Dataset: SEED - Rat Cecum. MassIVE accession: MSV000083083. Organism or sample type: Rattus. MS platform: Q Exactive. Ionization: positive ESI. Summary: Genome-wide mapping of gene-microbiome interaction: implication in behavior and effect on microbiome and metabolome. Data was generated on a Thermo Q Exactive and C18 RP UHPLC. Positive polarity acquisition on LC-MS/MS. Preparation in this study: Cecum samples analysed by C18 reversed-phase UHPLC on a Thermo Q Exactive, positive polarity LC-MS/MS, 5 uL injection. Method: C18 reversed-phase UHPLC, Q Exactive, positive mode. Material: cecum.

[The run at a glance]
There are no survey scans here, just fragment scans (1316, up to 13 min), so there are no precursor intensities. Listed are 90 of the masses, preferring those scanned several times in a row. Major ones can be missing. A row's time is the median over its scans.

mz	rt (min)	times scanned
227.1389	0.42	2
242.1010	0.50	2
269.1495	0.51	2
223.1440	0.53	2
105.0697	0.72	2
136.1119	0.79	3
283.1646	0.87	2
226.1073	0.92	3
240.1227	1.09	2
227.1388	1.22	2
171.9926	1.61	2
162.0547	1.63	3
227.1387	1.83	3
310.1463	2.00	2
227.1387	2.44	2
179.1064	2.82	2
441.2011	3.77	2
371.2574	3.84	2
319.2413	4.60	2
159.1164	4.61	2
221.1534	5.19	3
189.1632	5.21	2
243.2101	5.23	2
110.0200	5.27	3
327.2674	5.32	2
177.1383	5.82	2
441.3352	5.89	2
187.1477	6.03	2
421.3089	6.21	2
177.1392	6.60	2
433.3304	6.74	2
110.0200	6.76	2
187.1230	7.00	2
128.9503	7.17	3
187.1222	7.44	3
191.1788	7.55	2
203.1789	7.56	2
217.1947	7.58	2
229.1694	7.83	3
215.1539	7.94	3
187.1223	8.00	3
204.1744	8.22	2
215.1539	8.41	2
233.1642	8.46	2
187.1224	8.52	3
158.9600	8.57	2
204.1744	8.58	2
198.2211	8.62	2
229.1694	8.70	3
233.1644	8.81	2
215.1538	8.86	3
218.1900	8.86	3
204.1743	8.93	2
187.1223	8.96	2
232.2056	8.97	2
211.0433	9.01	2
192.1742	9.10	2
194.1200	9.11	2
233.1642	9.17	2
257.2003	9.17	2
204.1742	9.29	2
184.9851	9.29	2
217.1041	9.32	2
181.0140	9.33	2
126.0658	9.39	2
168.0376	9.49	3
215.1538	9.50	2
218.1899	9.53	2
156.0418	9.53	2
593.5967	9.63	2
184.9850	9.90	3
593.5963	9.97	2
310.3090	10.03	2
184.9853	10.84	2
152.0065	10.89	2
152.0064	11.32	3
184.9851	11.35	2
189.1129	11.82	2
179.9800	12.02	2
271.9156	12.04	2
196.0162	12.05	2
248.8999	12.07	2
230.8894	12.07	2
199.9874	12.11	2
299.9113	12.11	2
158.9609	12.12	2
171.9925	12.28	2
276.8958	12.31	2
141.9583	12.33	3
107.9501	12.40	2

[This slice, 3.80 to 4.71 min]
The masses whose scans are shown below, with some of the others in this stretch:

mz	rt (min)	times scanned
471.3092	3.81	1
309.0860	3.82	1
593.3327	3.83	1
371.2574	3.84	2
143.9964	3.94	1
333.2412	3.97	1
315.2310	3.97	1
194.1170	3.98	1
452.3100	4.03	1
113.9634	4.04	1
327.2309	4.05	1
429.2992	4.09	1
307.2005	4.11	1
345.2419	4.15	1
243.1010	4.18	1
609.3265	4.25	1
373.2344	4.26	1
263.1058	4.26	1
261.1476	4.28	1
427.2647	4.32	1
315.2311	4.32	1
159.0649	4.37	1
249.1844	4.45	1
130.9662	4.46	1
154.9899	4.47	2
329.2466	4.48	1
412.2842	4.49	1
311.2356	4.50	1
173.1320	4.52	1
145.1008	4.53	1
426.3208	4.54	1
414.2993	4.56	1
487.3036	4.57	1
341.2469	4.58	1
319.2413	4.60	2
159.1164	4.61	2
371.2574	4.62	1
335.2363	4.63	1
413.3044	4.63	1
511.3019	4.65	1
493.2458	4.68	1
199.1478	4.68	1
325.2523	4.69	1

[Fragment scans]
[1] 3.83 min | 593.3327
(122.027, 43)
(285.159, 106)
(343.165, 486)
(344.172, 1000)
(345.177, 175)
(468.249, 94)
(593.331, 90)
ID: Likely formula C33H44N4O6 ([M+H]+, ion C33H45N4O6+). Confidence 0.74. Likely class: Tetrapyrroles and derivatives.
Structure candidates for C33H44N4O6 [M+H]+, most likely first:
  0.16 CCC1=C(C)C(Cc2[nH]c(C=C3N=C(CC4NC(=O)C(C)C4CC)C(C)=C3CCC(=O)O)c(CCC(=O)O)c2C)NC1=O (in silico)
  0.84 other
Peaks:
  m/z 285.159 C17H21N2O2+
  m/z 343.165 C19H23N2O4+
  m/z 344.172 C19H24N2O4+•
  m/z 468.249 C26H34N3O5+
  m/z 593.331 C33H45N4O6+ precursor

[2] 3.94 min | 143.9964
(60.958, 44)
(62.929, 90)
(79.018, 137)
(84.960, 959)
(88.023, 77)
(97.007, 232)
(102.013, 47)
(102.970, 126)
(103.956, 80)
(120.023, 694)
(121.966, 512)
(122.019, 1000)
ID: Likely inorganic or metal-containing ion. This scan alone may not settle the call. Confidence 0.78.

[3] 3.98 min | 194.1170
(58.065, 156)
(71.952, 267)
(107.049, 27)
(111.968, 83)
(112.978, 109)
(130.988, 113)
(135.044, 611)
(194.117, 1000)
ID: Likely formula C11H16NO2 ([M]+, ion C11H16NO2+). Confidence 0.81.
Structure candidates for C11H16NO2 [M]+, most likely first:
  0.48 (4-carboxyphenyl)methyl-trimethylazanium, C[N+](C)(C)Cc1ccc(C(=O)O)cc1
  0.03 (3-carboxyphenyl)methyl-trimethylazanium, C[N+](C)(C)Cc1cccc(C(=O)O)c1
  0.49 other
Peaks:
  m/z 58.065 C3H8N+
  m/z 107.049 C7H7O+ loss of C4H9NO
  m/z 135.044 C8H7O2+ loss of C3H9N
  m/z 194.117 C11H16NO2+ precursor

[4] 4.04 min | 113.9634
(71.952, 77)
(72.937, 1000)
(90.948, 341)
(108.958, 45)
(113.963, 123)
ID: Likely inorganic or metal-containing ion. Confidence 0.80.

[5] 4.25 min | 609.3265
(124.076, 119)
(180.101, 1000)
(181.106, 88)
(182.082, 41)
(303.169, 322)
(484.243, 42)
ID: Likely formula C33H44N4O7 ([M+H]+, ion C33H45N4O7+). Confidence 0.86. Likely class: Tetrapyrroles and derivatives.
Peaks:
  m/z 124.076 C7H10NO+
  m/z 180.101 C10H14NO2+
  m/z 182.082 C9H12NO3+
  m/z 303.169 C17H23N2O3+
  m/z 484.243 C26H34N3O6+

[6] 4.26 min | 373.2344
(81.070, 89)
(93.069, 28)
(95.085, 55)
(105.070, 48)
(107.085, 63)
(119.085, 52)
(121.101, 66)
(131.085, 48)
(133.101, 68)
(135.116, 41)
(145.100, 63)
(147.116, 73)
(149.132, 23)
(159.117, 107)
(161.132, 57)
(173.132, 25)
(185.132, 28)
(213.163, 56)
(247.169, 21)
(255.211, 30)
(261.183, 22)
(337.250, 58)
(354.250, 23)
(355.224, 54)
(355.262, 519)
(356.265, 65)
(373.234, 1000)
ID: Ion formula probably C21H34NaO4+. Confidence 0.50.
Structure candidates for C21H34O4 [M+Na]+, most likely first:
  0.38 Tetrahydrocorticosterone, CC12CC(O)C3C(CCC4CC(O)CCC43C)C1CCC2C(=O)CO
  0.62 other
Peaks:
  m/z 81.070 C6H9+
  m/z 93.069 C7H9+
  m/z 95.085 C7H11+
  m/z 105.070 C8H9+
  m/z 107.085 C8H11+
  m/z 119.085 C9H11+
  m/z 121.101 C9H13+
  m/z 131.085 C10H11+
  m/z 133.101 C10H13+
  m/z 135.116 C10H15+
  m/z 145.100 C11H13+
  m/z 147.116 C11H15+
  m/z 149.132 C11H17+
  m/z 159.117 C12H15+
  m/z 161.132 C12H17+
  m/z 173.132 C13H17+
  m/z 185.132 C14H17+
  m/z 213.163 C16H21+
  m/z 247.169 C16H23O2+
  m/z 255.211 C19H27+
  m/z 261.183 C15H26NaO2+
  m/z 355.224 C21H32NaO3+ loss of H2O
  m/z 373.234 C21H34NaO4+ precursor

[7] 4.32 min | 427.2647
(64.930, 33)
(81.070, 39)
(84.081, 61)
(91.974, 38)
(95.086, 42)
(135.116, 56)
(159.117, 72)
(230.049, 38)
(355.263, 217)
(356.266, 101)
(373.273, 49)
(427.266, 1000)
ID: By mass alone: 159.117 C12H15+, 135.116 C10H15+, 95.086 C7H11+, 84.081 C5H10N+, 81.070 C6H9+. Often a marker: 84.081 (lysine or pipecolate immonium); isomers are possible.

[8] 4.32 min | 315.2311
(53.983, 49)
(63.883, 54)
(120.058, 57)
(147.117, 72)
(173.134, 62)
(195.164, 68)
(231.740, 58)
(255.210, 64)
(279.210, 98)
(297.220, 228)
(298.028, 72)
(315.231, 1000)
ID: Ion formula C21H31O2+; adduct and structure open. Confidence 1.00. Likely class: Steroids and steroid derivatives.
Peaks:
  m/z 120.058 C8H8O+•
  m/z 147.117 C11H15+
  m/z 255.210 C19H27+ loss of C2H4O2
  m/z 279.210 C21H27+ loss of 2 H2O
  m/z 297.220 C21H29O+ loss of H2O
  m/z 315.231 C21H31O2+ precursor

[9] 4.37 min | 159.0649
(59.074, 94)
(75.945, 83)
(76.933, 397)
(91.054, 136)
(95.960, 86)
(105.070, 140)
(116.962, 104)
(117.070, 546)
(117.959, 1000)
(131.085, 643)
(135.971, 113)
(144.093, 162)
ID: Likely inorganic or metal-containing ion. This scan alone may not settle the call. Confidence 0.78.

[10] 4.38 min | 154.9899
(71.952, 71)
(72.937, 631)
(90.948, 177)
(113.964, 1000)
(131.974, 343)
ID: Likely inorganic or metal-containing ion. Confidence 0.80.

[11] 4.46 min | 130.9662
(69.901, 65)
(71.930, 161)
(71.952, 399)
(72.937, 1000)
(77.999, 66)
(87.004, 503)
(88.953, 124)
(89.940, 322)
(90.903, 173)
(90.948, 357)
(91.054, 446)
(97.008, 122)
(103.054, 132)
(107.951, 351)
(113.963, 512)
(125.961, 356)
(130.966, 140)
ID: Likely inorganic or metal-containing ion. Confidence 0.80.

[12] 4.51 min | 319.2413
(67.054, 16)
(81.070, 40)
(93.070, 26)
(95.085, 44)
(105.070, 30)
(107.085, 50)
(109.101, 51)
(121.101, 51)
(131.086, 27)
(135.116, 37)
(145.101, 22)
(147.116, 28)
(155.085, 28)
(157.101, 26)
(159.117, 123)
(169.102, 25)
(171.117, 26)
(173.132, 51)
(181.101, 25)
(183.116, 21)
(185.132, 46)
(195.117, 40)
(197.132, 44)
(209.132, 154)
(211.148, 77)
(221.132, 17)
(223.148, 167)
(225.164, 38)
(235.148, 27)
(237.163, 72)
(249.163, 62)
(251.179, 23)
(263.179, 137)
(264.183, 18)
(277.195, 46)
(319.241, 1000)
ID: Ion formula probably C24H31+. This scan alone may not settle the call. Confidence 0.69.
Peaks:
  m/z 67.054 C5H7+
  m/z 81.070 C6H9+
  m/z 93.070 C7H9+
  m/z 95.085 C7H11+
  m/z 105.070 C8H9+
  m/z 107.085 C8H11+
  m/z 109.101 C8H13+
  m/z 121.101 C9H13+
  m/z 131.086 C10H11+
  m/z 135.116 C10H15+
  m/z 145.101 C11H13+
  m/z 147.116 C11H15+
  m/z 155.085 C12H11+
  m/z 157.101 C12H13+
  m/z 159.117 C12H15+
  m/z 169.102 C13H13+
  m/z 171.117 C13H15+
  m/z 173.132 C13H17+
  m/z 181.101 C14H13+
  m/z 183.116 C14H15+
  m/z 185.132 C14H17+
  m/z 195.117 C15H15+
  m/z 197.132 C15H17+
  m/z 209.132 C16H17+
  m/z 211.148 C16H19+
  m/z 221.132 C17H17+ loss of C7H14
  m/z 223.148 C17H19+ loss of C7H12
  m/z 225.164 C17H21+ loss of C7H10
  m/z 235.148 C18H19+ loss of C6H12
  m/z 237.163 C18H21+ loss of C6H10
  m/z 249.163 C19H21+ loss of C5H10
  m/z 251.179 C19H23+ loss of C5H8
  m/z 263.179 C20H23+ loss of C4H8
  m/z 277.195 C21H25+ loss of C3H6
  m/z 319.241 C24H31+ precursor

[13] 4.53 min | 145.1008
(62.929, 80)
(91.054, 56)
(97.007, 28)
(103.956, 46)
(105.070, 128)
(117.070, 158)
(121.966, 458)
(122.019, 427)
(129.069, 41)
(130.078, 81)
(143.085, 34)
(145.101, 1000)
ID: Ion formula C11H13+; adduct and structure open. This scan alone may not settle the call.

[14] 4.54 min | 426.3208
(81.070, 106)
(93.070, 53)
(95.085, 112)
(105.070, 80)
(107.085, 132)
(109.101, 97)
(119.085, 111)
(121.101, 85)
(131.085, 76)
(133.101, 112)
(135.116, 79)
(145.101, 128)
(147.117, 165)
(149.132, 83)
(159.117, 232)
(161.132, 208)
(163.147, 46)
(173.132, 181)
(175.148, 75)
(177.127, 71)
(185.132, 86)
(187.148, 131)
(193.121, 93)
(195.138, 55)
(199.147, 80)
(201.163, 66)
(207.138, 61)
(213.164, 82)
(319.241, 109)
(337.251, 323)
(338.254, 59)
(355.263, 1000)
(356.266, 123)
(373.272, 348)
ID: [M+NH4]+ of C24H40O5, probably Muricholic acid, CC(CCC(=O)O)C1CCC2C3C(O)C(O)C4CC(O)CCC4(C)C3CCC12C. Confidence 0.73. Likely class: Steroids and steroid derivatives.
Structure candidates for C24H40O5 [M+NH4]+, most likely first:
  0.73 Muricholic acid, CC(CCC(=O)O)C1CCC2C3C(O)C(O)C4CC(O)CCC4(C)C3CCC12C
  0.05 CC(CCC(=O)O)C1CCC2C3C(O)CC4CC(O)CCC4(C)C3C(O)CC12C
  0.22 other
Peaks:
  m/z 81.070 C6H9+
  m/z 93.070 C7H9+
  m/z 95.085 C7H11+
  m/z 105.070 C8H9+
  m/z 107.085 C8H11+
  m/z 109.101 C8H13+
  m/z 119.085 C9H11+
  m/z 121.101 C9H13+
  m/z 131.085 C10H11+
  m/z 133.101 C10H13+
  m/z 135.116 C10H15+
  m/z 145.101 C11H13+
  m/z 147.117 C11H15+
  m/z 149.132 C11H17+
  m/z 159.117 C12H15+
  m/z 161.132 C12H17+
  m/z 163.147 C12H19+
  m/z 173.132 C13H17+
  m/z 175.148 C13H19+
  m/z 177.127 C12H17O+
  m/z 185.132 C14H17+
  m/z 187.148 C14H19+
  m/z 193.121 C12H17O2+
  m/z 195.138 C12H19O2+
  m/z 199.147 C15H19+
  m/z 201.163 C15H21+
  m/z 207.138 C13H19O2+
  m/z 213.164 C16H21+
  m/z 337.251 C24H33O+
  m/z 355.263 C24H35O2+
  m/z 373.272 C24H37O3+ loss of 2 H2O + NH3

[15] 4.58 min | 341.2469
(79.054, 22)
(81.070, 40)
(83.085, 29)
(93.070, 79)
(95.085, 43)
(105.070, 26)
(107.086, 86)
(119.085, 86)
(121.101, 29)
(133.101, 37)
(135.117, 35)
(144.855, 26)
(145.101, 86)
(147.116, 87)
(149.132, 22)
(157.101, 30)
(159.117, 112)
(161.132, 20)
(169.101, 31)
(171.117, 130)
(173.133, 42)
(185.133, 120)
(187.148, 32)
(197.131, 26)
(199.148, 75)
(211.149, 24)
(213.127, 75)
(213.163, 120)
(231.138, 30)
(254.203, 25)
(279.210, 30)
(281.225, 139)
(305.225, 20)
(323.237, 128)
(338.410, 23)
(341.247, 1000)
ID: Likely formula C23H36O4 ([M+H-2H2O]+, ion C23H33O2+). Confidence 0.84. Likely class: Steroids and steroid derivatives.
Structure candidates for C23H36O4 [M+H-2H2O]+, most likely first:
  0.08 CC(CC(=O)O)C1CCC2C3C=CC4CC(O)CCC4(C)C3CC(O)C12C
  0.03 CC(CC(=O)O)C1C=CC2C3C(O)CC4CC(O)CCC4(C)C3CCC12C (in silico)
  0.89 other
Peaks:
  m/z 79.054 C6H7+
  m/z 81.070 C6H9+
  m/z 83.085 C6H11+
  m/z 93.070 C7H9+
  m/z 95.085 C7H11+
  m/z 105.070 C8H9+
  m/z 107.086 C8H11+
  m/z 119.085 C9H11+
  m/z 121.101 C9H13+
  m/z 133.101 C10H13+
  m/z 135.117 C10H15+
  m/z 145.101 C11H13+
  m/z 147.116 C11H15+
  m/z 149.132 C11H17+
  m/z 157.101 C12H13+
  m/z 159.117 C12H15+
  m/z 161.132 C12H17+
  m/z 169.101 C13H13+
  m/z 171.117 C13H15+
  m/z 173.133 C13H17+
  m/z 185.133 C14H17+
  m/z 187.148 C14H19+
  m/z 199.148 C15H19+
  m/z 213.127 C15H17O+
  m/z 213.163 C16H21+
  m/z 231.138 C15H19O2+
  m/z 254.203 C19H26+•
  m/z 279.210 C21H27+ loss of C2H6O2
  m/z 305.225 C23H29+ loss of 2 H2O
  m/z 323.237 C23H31O+ loss of H2O
  m/z 341.247 C23H33O2+ precursor

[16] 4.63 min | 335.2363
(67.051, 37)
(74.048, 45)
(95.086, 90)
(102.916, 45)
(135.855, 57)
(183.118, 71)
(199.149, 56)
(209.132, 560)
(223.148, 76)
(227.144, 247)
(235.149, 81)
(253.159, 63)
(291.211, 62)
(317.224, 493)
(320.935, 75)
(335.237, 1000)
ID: Ion formula probably C24H31O+. May be an in-source fragment. Confidence 0.70.
Peaks:
  m/z 95.086 C7H11+
  m/z 199.149 C15H19+
  m/z 209.132 C16H17+
  m/z 223.148 C17H19+
  m/z 227.144 C16H19O+
  m/z 253.159 C18H21O+ loss of C6H10
  m/z 335.237 C24H31O+ precursor

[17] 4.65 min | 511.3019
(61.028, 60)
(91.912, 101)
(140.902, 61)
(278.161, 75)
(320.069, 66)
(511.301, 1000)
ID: Ion formula probably C29H44NaO6+. This ion alone may not settle the call.

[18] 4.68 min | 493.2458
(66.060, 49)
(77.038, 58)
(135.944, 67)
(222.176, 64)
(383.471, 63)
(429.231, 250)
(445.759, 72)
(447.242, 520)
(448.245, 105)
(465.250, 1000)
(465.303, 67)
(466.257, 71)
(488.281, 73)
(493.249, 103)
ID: Mass differences fit CH2O2 + H2O to 429.231. By mass alone: 77.038 C6H5+.

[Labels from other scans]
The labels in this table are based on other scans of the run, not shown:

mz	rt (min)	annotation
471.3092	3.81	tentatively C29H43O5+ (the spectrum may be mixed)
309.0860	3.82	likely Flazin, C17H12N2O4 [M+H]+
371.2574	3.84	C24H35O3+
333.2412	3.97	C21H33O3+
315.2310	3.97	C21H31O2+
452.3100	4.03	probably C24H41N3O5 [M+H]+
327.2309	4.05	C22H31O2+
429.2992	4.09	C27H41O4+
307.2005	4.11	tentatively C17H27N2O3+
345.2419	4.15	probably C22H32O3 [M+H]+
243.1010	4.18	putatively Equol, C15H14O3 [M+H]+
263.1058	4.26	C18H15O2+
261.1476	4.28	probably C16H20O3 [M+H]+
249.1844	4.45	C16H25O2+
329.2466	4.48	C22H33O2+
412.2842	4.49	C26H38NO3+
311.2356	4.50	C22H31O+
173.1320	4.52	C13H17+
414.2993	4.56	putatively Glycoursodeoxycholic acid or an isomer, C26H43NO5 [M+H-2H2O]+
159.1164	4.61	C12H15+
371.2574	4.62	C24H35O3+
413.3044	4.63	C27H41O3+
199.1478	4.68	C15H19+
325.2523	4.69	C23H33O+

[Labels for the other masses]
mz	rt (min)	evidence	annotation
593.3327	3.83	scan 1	probably C33H44N4O6 [M+H]+
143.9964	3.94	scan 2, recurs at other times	probably an inorganic or metal-containing ion (perhaps background, or a peak's tail)
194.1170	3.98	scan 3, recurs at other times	probably C11H16NO2 [M]+ (perhaps background, or a peak's tail)
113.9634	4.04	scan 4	probably an inorganic or metal-containing ion
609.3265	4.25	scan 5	probably C33H44N4O7 [M+H]+
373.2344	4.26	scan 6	tentatively C21H34NaO4+
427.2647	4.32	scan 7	not assigned
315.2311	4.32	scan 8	C21H31O2+
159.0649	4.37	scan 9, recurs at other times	probably an inorganic or metal-containing ion (perhaps background, or a peak's tail)
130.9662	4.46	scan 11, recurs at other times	probably an inorganic or metal-containing ion (perhaps background, or a peak's tail)
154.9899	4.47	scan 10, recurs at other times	probably an inorganic or metal-containing ion (perhaps background, or a peak's tail)
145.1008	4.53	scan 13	probably C11H13+
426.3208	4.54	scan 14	likely Muricholic acid, C24H40O5 [M+NH4]+
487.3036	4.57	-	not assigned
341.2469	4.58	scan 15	probably C23H36O4 [M+H-2H2O]+
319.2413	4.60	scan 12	tentatively C24H31+
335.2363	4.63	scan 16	tentatively C24H31O+
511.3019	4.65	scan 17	tentatively C29H44NaO6+
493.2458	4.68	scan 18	not assigned